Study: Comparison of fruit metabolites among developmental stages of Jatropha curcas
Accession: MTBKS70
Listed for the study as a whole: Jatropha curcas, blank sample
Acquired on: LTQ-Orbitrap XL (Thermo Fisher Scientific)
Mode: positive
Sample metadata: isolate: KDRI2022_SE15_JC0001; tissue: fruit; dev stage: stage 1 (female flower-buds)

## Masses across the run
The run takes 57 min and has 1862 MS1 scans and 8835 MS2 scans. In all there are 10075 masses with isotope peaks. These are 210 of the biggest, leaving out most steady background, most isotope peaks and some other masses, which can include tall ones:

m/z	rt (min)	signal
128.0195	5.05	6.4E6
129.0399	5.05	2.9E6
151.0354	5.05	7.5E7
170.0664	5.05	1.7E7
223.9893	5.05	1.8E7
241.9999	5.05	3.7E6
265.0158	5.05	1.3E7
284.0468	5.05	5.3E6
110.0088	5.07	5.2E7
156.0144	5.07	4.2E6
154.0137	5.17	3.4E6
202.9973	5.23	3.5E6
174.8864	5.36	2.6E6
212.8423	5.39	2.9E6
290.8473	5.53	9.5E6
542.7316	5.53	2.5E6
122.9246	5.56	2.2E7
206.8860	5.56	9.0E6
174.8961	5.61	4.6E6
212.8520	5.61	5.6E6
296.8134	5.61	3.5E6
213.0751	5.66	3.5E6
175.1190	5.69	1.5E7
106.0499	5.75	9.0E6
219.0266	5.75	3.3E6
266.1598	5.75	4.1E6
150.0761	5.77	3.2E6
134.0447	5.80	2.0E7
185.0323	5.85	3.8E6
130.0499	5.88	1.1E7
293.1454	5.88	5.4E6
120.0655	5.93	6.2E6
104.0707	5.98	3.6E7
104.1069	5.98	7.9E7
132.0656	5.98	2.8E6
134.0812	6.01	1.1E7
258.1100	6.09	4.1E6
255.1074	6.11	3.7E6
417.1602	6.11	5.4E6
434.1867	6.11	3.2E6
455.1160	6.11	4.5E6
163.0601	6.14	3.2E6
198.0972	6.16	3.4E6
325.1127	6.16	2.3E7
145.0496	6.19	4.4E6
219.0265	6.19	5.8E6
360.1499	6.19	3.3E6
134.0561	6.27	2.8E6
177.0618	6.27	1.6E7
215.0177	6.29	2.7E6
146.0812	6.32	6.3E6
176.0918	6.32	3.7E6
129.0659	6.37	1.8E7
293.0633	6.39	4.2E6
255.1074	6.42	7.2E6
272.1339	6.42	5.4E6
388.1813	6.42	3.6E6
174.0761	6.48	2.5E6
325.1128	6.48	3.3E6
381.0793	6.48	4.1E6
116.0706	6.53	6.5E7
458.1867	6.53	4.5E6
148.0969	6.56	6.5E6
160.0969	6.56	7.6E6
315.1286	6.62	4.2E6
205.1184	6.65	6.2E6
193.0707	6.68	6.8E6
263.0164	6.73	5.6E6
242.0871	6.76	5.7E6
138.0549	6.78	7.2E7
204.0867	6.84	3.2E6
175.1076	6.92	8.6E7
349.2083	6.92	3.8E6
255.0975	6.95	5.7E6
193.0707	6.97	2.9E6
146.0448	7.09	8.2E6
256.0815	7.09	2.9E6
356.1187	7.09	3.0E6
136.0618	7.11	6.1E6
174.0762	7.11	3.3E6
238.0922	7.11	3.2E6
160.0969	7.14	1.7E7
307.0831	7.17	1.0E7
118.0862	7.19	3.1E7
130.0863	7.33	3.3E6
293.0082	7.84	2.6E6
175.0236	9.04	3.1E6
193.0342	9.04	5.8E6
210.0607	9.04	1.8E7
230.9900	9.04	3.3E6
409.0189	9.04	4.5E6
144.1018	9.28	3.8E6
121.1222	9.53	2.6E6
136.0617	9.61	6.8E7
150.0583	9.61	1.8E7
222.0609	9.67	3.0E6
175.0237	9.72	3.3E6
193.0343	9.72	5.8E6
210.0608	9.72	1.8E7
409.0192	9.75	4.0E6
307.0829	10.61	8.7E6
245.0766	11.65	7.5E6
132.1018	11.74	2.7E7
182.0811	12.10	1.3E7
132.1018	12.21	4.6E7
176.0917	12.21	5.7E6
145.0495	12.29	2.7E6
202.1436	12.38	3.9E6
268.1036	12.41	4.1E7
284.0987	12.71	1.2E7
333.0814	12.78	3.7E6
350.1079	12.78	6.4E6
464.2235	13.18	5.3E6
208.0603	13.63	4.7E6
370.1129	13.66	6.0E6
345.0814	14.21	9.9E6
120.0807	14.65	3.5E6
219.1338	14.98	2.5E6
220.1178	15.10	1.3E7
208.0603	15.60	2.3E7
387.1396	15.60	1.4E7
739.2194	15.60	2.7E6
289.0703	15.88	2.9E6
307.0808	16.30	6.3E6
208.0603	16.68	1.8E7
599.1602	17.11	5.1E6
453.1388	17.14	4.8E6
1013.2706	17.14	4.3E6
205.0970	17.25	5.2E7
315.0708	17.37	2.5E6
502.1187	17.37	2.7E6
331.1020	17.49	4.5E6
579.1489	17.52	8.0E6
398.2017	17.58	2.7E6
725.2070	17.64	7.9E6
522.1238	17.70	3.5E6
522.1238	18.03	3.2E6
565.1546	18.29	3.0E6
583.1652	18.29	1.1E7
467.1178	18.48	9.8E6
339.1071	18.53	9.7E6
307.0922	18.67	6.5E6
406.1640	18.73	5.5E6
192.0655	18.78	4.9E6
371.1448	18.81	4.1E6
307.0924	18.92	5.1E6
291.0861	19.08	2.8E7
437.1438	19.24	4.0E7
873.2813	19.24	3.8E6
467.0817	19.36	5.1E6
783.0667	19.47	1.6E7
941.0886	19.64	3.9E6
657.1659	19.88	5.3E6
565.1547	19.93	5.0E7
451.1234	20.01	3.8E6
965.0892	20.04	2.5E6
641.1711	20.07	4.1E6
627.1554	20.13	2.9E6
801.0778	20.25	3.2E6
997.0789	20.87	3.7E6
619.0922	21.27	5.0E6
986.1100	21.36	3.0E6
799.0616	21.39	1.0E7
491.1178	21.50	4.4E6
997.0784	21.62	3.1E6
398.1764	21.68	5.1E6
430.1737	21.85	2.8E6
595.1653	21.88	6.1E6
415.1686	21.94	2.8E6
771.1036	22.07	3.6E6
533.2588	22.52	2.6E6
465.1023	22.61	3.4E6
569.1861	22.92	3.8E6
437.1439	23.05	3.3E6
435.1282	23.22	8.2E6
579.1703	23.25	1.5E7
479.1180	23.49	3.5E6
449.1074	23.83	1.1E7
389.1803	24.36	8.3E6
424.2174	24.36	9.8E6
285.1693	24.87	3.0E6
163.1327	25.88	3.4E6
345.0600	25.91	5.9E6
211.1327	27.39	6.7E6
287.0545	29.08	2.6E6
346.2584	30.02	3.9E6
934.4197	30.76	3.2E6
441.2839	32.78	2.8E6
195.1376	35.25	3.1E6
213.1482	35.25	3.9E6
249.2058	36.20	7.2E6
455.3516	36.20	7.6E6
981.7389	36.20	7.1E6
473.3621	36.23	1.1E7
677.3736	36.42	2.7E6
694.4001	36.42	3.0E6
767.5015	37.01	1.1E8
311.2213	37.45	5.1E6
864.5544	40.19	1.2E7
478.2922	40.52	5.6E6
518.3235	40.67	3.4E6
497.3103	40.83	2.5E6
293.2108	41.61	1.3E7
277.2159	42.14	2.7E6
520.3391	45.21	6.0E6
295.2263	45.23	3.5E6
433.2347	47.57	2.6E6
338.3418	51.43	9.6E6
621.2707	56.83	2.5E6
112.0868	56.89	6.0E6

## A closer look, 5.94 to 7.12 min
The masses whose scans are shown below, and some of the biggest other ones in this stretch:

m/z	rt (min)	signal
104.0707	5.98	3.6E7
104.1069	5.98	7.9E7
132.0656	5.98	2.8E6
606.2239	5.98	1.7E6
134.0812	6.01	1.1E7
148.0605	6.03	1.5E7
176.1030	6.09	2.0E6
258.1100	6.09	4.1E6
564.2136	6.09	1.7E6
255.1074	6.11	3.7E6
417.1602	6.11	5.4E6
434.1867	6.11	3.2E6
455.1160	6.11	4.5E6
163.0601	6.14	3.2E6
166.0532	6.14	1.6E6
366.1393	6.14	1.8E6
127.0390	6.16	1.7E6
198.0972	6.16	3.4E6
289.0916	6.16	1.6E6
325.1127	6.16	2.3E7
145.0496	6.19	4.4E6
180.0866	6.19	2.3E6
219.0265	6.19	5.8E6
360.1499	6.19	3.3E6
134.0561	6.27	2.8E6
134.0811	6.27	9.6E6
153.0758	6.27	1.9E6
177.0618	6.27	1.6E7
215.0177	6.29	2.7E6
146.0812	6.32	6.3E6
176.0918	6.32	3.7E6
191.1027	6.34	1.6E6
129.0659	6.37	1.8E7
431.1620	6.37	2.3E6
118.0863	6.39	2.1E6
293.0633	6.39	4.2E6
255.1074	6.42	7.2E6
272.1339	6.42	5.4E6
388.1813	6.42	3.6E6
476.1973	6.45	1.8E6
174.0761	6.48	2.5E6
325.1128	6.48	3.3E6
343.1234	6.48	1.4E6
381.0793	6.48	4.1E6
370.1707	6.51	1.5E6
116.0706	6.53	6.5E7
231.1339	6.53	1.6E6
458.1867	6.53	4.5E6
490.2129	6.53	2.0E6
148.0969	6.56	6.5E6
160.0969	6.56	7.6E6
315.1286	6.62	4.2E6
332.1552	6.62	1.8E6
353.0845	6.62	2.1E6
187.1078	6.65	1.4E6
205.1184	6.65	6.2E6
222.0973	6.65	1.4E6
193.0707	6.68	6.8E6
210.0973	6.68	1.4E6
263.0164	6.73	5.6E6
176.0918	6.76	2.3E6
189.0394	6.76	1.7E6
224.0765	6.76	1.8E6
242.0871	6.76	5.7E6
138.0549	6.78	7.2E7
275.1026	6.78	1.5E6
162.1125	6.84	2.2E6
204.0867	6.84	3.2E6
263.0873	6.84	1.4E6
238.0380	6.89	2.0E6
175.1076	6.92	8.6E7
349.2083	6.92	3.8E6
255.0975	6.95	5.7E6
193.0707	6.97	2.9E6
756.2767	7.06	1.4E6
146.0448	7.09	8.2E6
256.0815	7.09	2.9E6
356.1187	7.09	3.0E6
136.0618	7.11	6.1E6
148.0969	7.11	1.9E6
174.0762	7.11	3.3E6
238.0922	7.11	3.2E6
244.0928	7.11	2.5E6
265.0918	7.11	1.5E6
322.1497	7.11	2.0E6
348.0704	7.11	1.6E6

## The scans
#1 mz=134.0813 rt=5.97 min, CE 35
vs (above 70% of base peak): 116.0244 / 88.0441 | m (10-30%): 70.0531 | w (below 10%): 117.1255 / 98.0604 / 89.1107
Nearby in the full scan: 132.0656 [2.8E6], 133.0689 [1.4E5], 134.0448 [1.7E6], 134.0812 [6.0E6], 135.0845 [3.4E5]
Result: Ion formula probably C5H12NO3+. This scan alone may not settle the call. Much of the strong signal is not assigned to this ion.

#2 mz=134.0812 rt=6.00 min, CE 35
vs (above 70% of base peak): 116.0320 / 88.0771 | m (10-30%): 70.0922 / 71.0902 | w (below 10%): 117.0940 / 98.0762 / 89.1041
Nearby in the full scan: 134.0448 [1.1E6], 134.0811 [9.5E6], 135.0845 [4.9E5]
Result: Composition C5H12NO3+; not identified further. Much of the strong signal is not assigned to this ion.

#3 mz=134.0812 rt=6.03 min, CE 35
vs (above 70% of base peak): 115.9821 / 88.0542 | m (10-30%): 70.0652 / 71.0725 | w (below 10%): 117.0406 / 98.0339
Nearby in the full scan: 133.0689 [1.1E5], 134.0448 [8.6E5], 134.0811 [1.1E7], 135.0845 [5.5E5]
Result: Ion formula probably C5H12NO3+. Much of the strong signal is not assigned to this ion.

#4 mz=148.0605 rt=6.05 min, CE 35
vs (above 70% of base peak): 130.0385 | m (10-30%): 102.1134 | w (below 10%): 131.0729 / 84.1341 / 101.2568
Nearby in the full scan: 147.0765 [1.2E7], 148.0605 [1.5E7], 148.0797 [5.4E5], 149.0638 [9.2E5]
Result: Composition C5H10NO4+; not identified further. This scan alone may not settle the call. Much of the strong signal is not assigned to this ion.

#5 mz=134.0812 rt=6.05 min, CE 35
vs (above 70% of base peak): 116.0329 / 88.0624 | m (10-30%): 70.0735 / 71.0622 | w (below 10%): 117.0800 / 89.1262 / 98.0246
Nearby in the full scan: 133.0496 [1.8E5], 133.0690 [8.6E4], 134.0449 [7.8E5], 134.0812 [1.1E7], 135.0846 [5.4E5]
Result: Ion formula probably C5H12NO3+. Much of the strong signal is not assigned to this ion.

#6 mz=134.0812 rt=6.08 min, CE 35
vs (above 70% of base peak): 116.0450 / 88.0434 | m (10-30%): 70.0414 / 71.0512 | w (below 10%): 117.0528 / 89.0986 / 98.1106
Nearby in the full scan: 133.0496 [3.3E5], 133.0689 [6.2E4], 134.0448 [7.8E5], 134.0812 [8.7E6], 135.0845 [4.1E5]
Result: Ion formula probably C5H12NO3+. Much of the strong signal is not assigned to this ion.

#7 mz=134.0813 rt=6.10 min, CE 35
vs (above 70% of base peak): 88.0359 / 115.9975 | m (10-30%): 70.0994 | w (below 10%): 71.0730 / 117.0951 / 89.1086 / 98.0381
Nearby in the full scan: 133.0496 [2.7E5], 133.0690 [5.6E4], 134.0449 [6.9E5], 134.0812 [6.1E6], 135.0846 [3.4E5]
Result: Ion formula probably C5H12NO3+. This scan alone may not settle the call. Much of the strong signal is not assigned to this ion.

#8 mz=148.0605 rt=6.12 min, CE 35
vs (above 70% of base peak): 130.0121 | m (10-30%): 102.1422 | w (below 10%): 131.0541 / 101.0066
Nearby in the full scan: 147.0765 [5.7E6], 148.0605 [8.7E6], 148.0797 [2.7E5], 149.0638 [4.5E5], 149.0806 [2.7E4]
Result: Ion formula probably C5H10NO4+. This scan alone may not settle the call. Much of the strong signal is not assigned to this ion.

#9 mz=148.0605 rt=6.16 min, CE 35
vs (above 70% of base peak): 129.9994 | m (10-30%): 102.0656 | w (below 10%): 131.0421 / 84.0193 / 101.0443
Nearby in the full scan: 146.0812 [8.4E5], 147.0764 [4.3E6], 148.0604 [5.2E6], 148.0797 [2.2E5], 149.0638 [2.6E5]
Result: Ion formula probably C5H10NO4+. This scan alone may not settle the call. Much of the strong signal is not assigned to this ion.

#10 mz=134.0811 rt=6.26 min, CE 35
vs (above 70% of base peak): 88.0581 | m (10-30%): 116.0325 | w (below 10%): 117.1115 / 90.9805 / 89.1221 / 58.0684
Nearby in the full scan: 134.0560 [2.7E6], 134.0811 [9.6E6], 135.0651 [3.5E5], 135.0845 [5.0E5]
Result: Ion formula probably C5H12NO3+. Much of the strong signal is not assigned to this ion.

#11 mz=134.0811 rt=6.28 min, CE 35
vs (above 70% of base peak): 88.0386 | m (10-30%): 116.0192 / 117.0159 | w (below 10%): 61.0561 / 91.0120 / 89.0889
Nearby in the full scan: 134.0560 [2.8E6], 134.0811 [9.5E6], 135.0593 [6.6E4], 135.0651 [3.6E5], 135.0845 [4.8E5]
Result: Ion formula probably C5H12NO3+. Confidence 0.87.
Annotated peaks: 88.0386 C3H6NO2+

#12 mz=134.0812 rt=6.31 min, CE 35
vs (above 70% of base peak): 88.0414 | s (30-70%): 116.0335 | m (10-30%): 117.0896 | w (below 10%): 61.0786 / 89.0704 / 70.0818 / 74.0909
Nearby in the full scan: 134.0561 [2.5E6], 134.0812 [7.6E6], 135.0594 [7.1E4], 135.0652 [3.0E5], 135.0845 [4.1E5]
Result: Ion formula probably C5H12NO3+. This scan alone may not settle the call. Much of the strong signal is not assigned to this ion.

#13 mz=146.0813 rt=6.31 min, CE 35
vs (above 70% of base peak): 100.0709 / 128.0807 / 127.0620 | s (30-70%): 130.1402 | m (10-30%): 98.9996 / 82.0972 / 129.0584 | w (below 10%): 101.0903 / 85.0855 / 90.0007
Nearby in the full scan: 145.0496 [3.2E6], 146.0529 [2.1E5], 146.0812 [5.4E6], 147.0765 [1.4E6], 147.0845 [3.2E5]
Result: Ion formula probably C6H12NO3+. This scan alone may not settle the call. Much of the strong signal is not assigned to this ion.

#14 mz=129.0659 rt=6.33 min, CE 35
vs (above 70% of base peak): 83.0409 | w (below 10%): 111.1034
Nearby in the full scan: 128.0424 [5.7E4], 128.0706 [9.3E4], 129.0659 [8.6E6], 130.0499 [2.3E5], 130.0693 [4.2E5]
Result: Ion formula probably C5H9N2O2+. This scan alone may not settle the call. Much of the strong signal is not assigned to this ion.

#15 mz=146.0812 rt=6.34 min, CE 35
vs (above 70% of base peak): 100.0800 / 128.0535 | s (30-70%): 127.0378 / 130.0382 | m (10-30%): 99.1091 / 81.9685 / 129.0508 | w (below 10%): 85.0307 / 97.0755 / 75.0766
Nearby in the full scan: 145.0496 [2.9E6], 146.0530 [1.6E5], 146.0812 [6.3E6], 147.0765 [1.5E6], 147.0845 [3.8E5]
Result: Ion formula probably C6H12NO3+. This scan alone may not settle the call. Much of the strong signal is not assigned to this ion.

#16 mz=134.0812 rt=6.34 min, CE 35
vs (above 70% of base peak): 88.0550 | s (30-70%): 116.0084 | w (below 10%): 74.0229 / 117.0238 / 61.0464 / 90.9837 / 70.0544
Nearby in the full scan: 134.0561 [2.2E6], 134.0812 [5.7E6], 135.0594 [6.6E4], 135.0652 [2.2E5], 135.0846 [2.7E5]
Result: Ion formula probably C5H12NO3+. Much of the strong signal is not assigned to this ion.

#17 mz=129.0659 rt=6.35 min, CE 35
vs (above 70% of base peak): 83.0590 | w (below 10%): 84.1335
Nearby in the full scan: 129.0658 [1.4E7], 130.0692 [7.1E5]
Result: Composition C5H9N2O2+; not identified further. This scan alone may not settle the call. Confidence 0.96.
Annotated peaks: 83.0590 C4H7N2+

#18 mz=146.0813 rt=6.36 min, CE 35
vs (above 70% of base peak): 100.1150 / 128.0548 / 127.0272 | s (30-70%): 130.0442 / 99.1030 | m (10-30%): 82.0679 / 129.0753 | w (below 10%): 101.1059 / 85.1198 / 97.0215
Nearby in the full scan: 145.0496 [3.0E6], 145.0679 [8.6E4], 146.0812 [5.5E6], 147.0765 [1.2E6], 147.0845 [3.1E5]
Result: Ion formula probably C6H12NO3+. This scan alone may not settle the call. Much of the strong signal is not assigned to this ion.

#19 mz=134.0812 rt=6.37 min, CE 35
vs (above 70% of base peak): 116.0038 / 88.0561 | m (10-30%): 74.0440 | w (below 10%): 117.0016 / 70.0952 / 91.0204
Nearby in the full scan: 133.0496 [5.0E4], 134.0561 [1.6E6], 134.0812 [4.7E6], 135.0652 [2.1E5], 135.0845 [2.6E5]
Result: Ion formula probably C5H12NO3+. This scan alone may not settle the call. Much of the strong signal is not assigned to this ion.

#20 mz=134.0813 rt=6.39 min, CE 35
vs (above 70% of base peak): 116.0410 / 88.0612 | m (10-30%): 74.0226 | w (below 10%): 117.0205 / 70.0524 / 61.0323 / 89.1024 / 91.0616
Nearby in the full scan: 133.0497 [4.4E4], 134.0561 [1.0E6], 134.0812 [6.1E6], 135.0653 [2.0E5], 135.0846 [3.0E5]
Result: Ion formula probably C5H12NO3+. This scan alone may not settle the call. Much of the strong signal is not assigned to this ion.

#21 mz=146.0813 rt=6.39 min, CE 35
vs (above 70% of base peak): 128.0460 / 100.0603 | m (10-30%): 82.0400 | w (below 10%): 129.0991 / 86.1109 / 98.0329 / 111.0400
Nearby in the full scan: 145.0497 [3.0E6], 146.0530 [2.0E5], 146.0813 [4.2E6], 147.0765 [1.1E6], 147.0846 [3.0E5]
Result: Ion formula probably C6H12NO3+. Confidence 0.66.

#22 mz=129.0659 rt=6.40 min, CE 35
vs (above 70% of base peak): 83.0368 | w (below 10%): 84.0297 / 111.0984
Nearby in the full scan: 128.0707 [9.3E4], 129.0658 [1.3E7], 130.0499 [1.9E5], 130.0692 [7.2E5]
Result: Ion formula probably C5H9N2O2+. This scan alone may not settle the call. Confidence 0.85.

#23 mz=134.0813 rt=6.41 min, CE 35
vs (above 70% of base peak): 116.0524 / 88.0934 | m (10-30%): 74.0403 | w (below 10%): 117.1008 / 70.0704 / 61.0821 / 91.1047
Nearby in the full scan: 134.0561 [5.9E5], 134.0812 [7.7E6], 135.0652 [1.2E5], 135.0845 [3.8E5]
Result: Ion formula probably C5H12NO3+. Much of the strong signal is not assigned to this ion.

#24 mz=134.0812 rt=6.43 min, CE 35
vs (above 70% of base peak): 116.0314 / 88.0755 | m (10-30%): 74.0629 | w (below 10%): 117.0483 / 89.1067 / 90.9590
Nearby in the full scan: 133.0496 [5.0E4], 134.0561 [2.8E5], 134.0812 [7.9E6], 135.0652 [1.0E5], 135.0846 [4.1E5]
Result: Composition C5H12NO3+; not identified further. Much of the strong signal is not assigned to this ion.

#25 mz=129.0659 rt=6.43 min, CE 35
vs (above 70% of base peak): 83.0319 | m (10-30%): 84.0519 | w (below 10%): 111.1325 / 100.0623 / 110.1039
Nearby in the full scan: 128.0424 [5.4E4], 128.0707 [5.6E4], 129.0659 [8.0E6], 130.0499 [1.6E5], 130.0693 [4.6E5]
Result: Ion formula probably C5H9N2O2+. Much of the strong signal is not assigned to this ion.

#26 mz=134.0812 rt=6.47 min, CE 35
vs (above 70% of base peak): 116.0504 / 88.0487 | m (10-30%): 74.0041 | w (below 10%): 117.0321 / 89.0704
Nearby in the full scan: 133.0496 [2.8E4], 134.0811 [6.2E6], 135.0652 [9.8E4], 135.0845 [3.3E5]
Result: Ion formula probably C5H12NO3+. Much of the strong signal is not assigned to this ion.

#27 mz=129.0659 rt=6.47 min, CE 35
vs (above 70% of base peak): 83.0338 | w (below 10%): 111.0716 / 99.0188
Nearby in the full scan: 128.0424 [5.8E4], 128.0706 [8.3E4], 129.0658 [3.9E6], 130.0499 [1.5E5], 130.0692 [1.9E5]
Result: Ion formula probably C5H9N2O2+. Much of the strong signal is not assigned to this ion.

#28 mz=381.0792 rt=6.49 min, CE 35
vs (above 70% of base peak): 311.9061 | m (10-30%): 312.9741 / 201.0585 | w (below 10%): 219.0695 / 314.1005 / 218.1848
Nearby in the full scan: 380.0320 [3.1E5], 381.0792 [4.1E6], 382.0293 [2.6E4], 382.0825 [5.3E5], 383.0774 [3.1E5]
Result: Likely inorganic or metal-containing ion. This scan alone may not settle the call. Confidence 0.78.

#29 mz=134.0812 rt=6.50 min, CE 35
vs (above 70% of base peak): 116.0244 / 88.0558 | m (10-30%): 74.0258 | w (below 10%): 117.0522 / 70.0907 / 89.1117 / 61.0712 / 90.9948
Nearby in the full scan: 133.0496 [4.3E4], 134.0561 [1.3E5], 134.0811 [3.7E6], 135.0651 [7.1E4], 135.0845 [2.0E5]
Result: Ion formula probably C5H12NO3+. Much of the strong signal is not assigned to this ion.

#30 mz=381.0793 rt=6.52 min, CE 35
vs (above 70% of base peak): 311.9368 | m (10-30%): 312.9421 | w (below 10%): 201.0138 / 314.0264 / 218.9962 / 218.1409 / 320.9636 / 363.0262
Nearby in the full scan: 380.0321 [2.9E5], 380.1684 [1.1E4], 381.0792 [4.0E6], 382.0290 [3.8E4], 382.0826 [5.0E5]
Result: Likely inorganic or metal-containing ion. This scan alone may not settle the call. Confidence 0.78.

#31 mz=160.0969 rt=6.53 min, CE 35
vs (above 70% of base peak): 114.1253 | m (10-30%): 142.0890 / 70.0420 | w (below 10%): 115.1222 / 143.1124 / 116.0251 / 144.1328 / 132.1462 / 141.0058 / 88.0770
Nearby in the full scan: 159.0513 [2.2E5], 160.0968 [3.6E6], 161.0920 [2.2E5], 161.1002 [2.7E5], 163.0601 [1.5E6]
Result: Ion formula probably C7H14NO3+. This scan alone may not settle the call. Much of the strong signal is not assigned to this ion.

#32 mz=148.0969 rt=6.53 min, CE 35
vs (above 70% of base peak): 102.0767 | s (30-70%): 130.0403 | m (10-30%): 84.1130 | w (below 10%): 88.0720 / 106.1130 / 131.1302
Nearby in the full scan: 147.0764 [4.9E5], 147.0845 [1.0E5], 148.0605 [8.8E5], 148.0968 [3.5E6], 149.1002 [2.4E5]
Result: Ion formula probably C6H14NO3+. Much of the strong signal is not assigned to this ion.

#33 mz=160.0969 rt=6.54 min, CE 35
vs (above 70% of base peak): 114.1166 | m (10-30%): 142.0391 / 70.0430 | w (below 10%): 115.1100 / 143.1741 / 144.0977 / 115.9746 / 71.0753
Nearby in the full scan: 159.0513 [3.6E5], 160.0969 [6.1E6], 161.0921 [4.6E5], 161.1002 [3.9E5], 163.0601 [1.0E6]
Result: Composition C7H14NO3+; not identified further. This scan alone may not settle the call. Much of the strong signal is not assigned to this ion.

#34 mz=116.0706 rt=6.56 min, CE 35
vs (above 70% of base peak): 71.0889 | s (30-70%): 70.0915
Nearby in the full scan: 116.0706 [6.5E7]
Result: Ion formula probably C5H10NO2+. This scan alone may not settle the call. Much of the strong signal is not assigned to this ion.

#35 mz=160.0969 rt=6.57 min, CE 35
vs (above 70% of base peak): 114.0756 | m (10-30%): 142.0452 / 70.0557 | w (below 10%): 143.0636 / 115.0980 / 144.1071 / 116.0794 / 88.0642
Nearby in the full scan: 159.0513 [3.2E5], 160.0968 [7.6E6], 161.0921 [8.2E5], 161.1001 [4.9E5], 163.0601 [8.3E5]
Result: Composition C7H14NO3+; not identified further. This scan alone may not settle the call. Much of the strong signal is not assigned to this ion.

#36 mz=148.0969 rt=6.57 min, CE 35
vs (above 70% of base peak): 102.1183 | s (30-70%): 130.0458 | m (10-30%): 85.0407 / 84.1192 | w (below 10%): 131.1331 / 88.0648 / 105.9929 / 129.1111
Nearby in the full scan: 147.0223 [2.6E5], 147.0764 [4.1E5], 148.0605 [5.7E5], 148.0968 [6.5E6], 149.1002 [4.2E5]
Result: Ion formula probably C6H14NO3+. Much of the strong signal is not assigned to this ion.

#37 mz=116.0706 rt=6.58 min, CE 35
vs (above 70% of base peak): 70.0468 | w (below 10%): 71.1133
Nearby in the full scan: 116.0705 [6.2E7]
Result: Ion formula probably C5H10NO2+. This scan alone may not settle the call. Much of the strong signal is not assigned to this ion.

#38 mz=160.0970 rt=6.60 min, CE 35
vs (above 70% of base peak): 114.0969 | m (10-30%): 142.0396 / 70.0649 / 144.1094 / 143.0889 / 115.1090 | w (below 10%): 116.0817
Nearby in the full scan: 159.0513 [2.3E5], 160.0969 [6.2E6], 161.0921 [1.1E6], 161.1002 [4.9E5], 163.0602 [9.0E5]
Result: Ion formula probably C7H14NO3+. This scan alone may not settle the call. Much of the strong signal is not assigned to this ion.

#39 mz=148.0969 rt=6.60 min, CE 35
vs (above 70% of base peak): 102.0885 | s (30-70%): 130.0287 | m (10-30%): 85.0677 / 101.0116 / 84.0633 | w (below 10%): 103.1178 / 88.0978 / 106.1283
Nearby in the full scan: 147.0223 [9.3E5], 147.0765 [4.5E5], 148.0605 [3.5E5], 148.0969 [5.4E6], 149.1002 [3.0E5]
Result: Ion formula probably C6H14NO3+. Much of the strong signal is not assigned to this ion.

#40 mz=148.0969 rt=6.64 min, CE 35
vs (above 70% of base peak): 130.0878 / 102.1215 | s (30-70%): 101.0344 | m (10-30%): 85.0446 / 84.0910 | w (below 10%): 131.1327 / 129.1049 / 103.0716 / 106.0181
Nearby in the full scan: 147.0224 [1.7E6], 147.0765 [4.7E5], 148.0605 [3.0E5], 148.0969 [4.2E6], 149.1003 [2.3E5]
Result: Ion formula probably C6H14NO3+. Much of the strong signal is not assigned to this ion.

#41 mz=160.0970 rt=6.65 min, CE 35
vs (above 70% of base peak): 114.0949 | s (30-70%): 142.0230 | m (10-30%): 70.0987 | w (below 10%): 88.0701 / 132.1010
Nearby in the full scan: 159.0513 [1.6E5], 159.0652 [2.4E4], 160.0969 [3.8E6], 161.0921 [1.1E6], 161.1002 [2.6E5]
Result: Ion formula probably C7H14NO3+.

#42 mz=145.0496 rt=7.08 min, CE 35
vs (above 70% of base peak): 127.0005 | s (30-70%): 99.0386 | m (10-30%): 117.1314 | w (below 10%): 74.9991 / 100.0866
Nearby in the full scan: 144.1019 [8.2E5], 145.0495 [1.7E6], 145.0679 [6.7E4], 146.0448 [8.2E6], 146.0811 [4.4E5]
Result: Ion formula probably C6H9O4+. This scan alone may not settle the call. Much of the strong signal is not assigned to this ion.

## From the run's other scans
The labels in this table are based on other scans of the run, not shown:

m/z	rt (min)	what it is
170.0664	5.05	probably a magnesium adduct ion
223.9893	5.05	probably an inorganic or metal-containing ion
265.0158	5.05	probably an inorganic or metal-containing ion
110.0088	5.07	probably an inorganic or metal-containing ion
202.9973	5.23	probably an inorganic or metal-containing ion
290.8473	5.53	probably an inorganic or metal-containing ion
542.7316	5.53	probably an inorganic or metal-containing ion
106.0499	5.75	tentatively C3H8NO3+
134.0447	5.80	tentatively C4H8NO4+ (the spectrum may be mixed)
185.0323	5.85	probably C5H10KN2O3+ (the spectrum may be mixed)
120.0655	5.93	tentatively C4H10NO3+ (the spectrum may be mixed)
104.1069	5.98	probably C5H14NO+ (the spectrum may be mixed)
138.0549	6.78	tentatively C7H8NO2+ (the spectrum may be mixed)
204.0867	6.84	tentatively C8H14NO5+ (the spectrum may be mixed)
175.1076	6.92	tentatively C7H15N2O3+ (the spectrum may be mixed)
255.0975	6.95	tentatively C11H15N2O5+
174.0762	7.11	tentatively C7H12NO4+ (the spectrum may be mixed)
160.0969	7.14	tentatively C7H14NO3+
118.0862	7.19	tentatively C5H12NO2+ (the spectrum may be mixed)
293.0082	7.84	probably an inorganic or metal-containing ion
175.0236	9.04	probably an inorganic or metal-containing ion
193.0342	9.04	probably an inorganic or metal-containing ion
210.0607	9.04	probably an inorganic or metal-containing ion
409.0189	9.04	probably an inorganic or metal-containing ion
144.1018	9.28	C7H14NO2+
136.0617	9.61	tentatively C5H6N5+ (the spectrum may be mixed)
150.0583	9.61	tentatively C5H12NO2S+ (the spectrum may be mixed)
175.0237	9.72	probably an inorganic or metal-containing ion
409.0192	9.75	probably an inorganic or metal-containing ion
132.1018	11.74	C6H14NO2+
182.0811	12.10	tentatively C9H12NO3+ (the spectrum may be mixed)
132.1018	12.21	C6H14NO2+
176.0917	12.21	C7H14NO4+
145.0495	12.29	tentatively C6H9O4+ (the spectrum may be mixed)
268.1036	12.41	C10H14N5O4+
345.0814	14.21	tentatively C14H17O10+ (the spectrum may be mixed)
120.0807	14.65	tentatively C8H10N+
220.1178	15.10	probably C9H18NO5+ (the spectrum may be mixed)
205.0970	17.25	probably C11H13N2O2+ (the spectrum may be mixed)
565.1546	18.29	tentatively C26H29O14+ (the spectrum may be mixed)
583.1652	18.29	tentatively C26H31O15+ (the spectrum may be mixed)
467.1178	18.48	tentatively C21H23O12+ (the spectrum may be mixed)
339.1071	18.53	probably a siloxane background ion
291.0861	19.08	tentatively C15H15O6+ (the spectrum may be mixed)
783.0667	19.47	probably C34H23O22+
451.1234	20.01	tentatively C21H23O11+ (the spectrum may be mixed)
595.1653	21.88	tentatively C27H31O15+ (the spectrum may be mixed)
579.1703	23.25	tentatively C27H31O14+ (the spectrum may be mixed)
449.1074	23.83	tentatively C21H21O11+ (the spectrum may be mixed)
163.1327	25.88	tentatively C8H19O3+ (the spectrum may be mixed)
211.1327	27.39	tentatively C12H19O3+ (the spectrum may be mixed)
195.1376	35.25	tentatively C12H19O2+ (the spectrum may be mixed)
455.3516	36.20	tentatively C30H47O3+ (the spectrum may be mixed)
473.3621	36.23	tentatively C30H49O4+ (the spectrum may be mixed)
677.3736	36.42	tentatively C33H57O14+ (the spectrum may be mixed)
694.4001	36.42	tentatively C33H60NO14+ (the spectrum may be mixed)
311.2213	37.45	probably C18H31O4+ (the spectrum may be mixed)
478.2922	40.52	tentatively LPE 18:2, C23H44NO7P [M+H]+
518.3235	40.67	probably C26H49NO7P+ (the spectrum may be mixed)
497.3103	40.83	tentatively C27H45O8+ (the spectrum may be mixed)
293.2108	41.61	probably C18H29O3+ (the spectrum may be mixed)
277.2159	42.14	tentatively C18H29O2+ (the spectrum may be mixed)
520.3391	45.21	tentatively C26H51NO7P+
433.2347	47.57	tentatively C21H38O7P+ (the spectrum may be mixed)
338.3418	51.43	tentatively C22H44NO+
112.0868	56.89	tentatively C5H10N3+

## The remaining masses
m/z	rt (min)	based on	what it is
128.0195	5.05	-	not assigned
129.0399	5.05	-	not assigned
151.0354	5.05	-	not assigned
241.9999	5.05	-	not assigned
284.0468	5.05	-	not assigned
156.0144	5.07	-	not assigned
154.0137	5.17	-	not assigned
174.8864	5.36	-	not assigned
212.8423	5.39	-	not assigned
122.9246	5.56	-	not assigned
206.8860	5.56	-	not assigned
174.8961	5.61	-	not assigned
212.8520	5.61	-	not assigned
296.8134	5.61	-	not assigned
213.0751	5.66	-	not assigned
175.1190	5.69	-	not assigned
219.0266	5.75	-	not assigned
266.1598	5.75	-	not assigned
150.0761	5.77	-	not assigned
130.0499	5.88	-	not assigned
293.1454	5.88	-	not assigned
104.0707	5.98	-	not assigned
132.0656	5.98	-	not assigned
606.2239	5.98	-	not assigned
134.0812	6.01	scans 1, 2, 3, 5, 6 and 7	tentatively C5H12NO3+ (the spectrum may be mixed)
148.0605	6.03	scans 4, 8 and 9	probably C5H10NO4+ (the spectrum may be mixed)
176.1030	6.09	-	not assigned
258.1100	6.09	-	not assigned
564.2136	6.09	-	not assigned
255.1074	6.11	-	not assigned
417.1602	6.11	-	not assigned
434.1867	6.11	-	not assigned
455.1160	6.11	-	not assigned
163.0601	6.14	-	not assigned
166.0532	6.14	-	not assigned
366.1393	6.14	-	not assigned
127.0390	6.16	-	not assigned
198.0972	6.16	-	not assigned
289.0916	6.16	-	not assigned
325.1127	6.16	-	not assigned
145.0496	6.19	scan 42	tentatively C6H9O4+ (the spectrum may be mixed)
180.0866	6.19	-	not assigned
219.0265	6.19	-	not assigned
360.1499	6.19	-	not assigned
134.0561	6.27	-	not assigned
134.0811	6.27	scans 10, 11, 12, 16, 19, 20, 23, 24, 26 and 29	tentatively C5H12NO3+ (the spectrum may be mixed)
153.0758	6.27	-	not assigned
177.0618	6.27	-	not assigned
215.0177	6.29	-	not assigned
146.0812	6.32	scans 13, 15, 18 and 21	tentatively C6H12NO3+ (the spectrum may be mixed)
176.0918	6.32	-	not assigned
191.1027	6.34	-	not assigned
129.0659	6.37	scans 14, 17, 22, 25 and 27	tentatively C5H9N2O2+ (the spectrum may be mixed)
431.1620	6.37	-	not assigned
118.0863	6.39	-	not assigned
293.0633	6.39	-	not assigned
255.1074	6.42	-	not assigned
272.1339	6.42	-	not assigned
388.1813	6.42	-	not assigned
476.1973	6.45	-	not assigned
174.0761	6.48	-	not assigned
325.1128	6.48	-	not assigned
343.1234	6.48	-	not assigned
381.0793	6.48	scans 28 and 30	probably an inorganic or metal-containing ion
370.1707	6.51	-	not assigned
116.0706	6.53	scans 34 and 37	tentatively C5H10NO2+ (the spectrum may be mixed)
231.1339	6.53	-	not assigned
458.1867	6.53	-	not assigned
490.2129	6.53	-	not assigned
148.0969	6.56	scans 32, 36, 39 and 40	tentatively C6H14NO3+ (the spectrum may be mixed)
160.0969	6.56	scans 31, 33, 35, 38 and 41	tentatively C7H14NO3+ (the spectrum may be mixed)
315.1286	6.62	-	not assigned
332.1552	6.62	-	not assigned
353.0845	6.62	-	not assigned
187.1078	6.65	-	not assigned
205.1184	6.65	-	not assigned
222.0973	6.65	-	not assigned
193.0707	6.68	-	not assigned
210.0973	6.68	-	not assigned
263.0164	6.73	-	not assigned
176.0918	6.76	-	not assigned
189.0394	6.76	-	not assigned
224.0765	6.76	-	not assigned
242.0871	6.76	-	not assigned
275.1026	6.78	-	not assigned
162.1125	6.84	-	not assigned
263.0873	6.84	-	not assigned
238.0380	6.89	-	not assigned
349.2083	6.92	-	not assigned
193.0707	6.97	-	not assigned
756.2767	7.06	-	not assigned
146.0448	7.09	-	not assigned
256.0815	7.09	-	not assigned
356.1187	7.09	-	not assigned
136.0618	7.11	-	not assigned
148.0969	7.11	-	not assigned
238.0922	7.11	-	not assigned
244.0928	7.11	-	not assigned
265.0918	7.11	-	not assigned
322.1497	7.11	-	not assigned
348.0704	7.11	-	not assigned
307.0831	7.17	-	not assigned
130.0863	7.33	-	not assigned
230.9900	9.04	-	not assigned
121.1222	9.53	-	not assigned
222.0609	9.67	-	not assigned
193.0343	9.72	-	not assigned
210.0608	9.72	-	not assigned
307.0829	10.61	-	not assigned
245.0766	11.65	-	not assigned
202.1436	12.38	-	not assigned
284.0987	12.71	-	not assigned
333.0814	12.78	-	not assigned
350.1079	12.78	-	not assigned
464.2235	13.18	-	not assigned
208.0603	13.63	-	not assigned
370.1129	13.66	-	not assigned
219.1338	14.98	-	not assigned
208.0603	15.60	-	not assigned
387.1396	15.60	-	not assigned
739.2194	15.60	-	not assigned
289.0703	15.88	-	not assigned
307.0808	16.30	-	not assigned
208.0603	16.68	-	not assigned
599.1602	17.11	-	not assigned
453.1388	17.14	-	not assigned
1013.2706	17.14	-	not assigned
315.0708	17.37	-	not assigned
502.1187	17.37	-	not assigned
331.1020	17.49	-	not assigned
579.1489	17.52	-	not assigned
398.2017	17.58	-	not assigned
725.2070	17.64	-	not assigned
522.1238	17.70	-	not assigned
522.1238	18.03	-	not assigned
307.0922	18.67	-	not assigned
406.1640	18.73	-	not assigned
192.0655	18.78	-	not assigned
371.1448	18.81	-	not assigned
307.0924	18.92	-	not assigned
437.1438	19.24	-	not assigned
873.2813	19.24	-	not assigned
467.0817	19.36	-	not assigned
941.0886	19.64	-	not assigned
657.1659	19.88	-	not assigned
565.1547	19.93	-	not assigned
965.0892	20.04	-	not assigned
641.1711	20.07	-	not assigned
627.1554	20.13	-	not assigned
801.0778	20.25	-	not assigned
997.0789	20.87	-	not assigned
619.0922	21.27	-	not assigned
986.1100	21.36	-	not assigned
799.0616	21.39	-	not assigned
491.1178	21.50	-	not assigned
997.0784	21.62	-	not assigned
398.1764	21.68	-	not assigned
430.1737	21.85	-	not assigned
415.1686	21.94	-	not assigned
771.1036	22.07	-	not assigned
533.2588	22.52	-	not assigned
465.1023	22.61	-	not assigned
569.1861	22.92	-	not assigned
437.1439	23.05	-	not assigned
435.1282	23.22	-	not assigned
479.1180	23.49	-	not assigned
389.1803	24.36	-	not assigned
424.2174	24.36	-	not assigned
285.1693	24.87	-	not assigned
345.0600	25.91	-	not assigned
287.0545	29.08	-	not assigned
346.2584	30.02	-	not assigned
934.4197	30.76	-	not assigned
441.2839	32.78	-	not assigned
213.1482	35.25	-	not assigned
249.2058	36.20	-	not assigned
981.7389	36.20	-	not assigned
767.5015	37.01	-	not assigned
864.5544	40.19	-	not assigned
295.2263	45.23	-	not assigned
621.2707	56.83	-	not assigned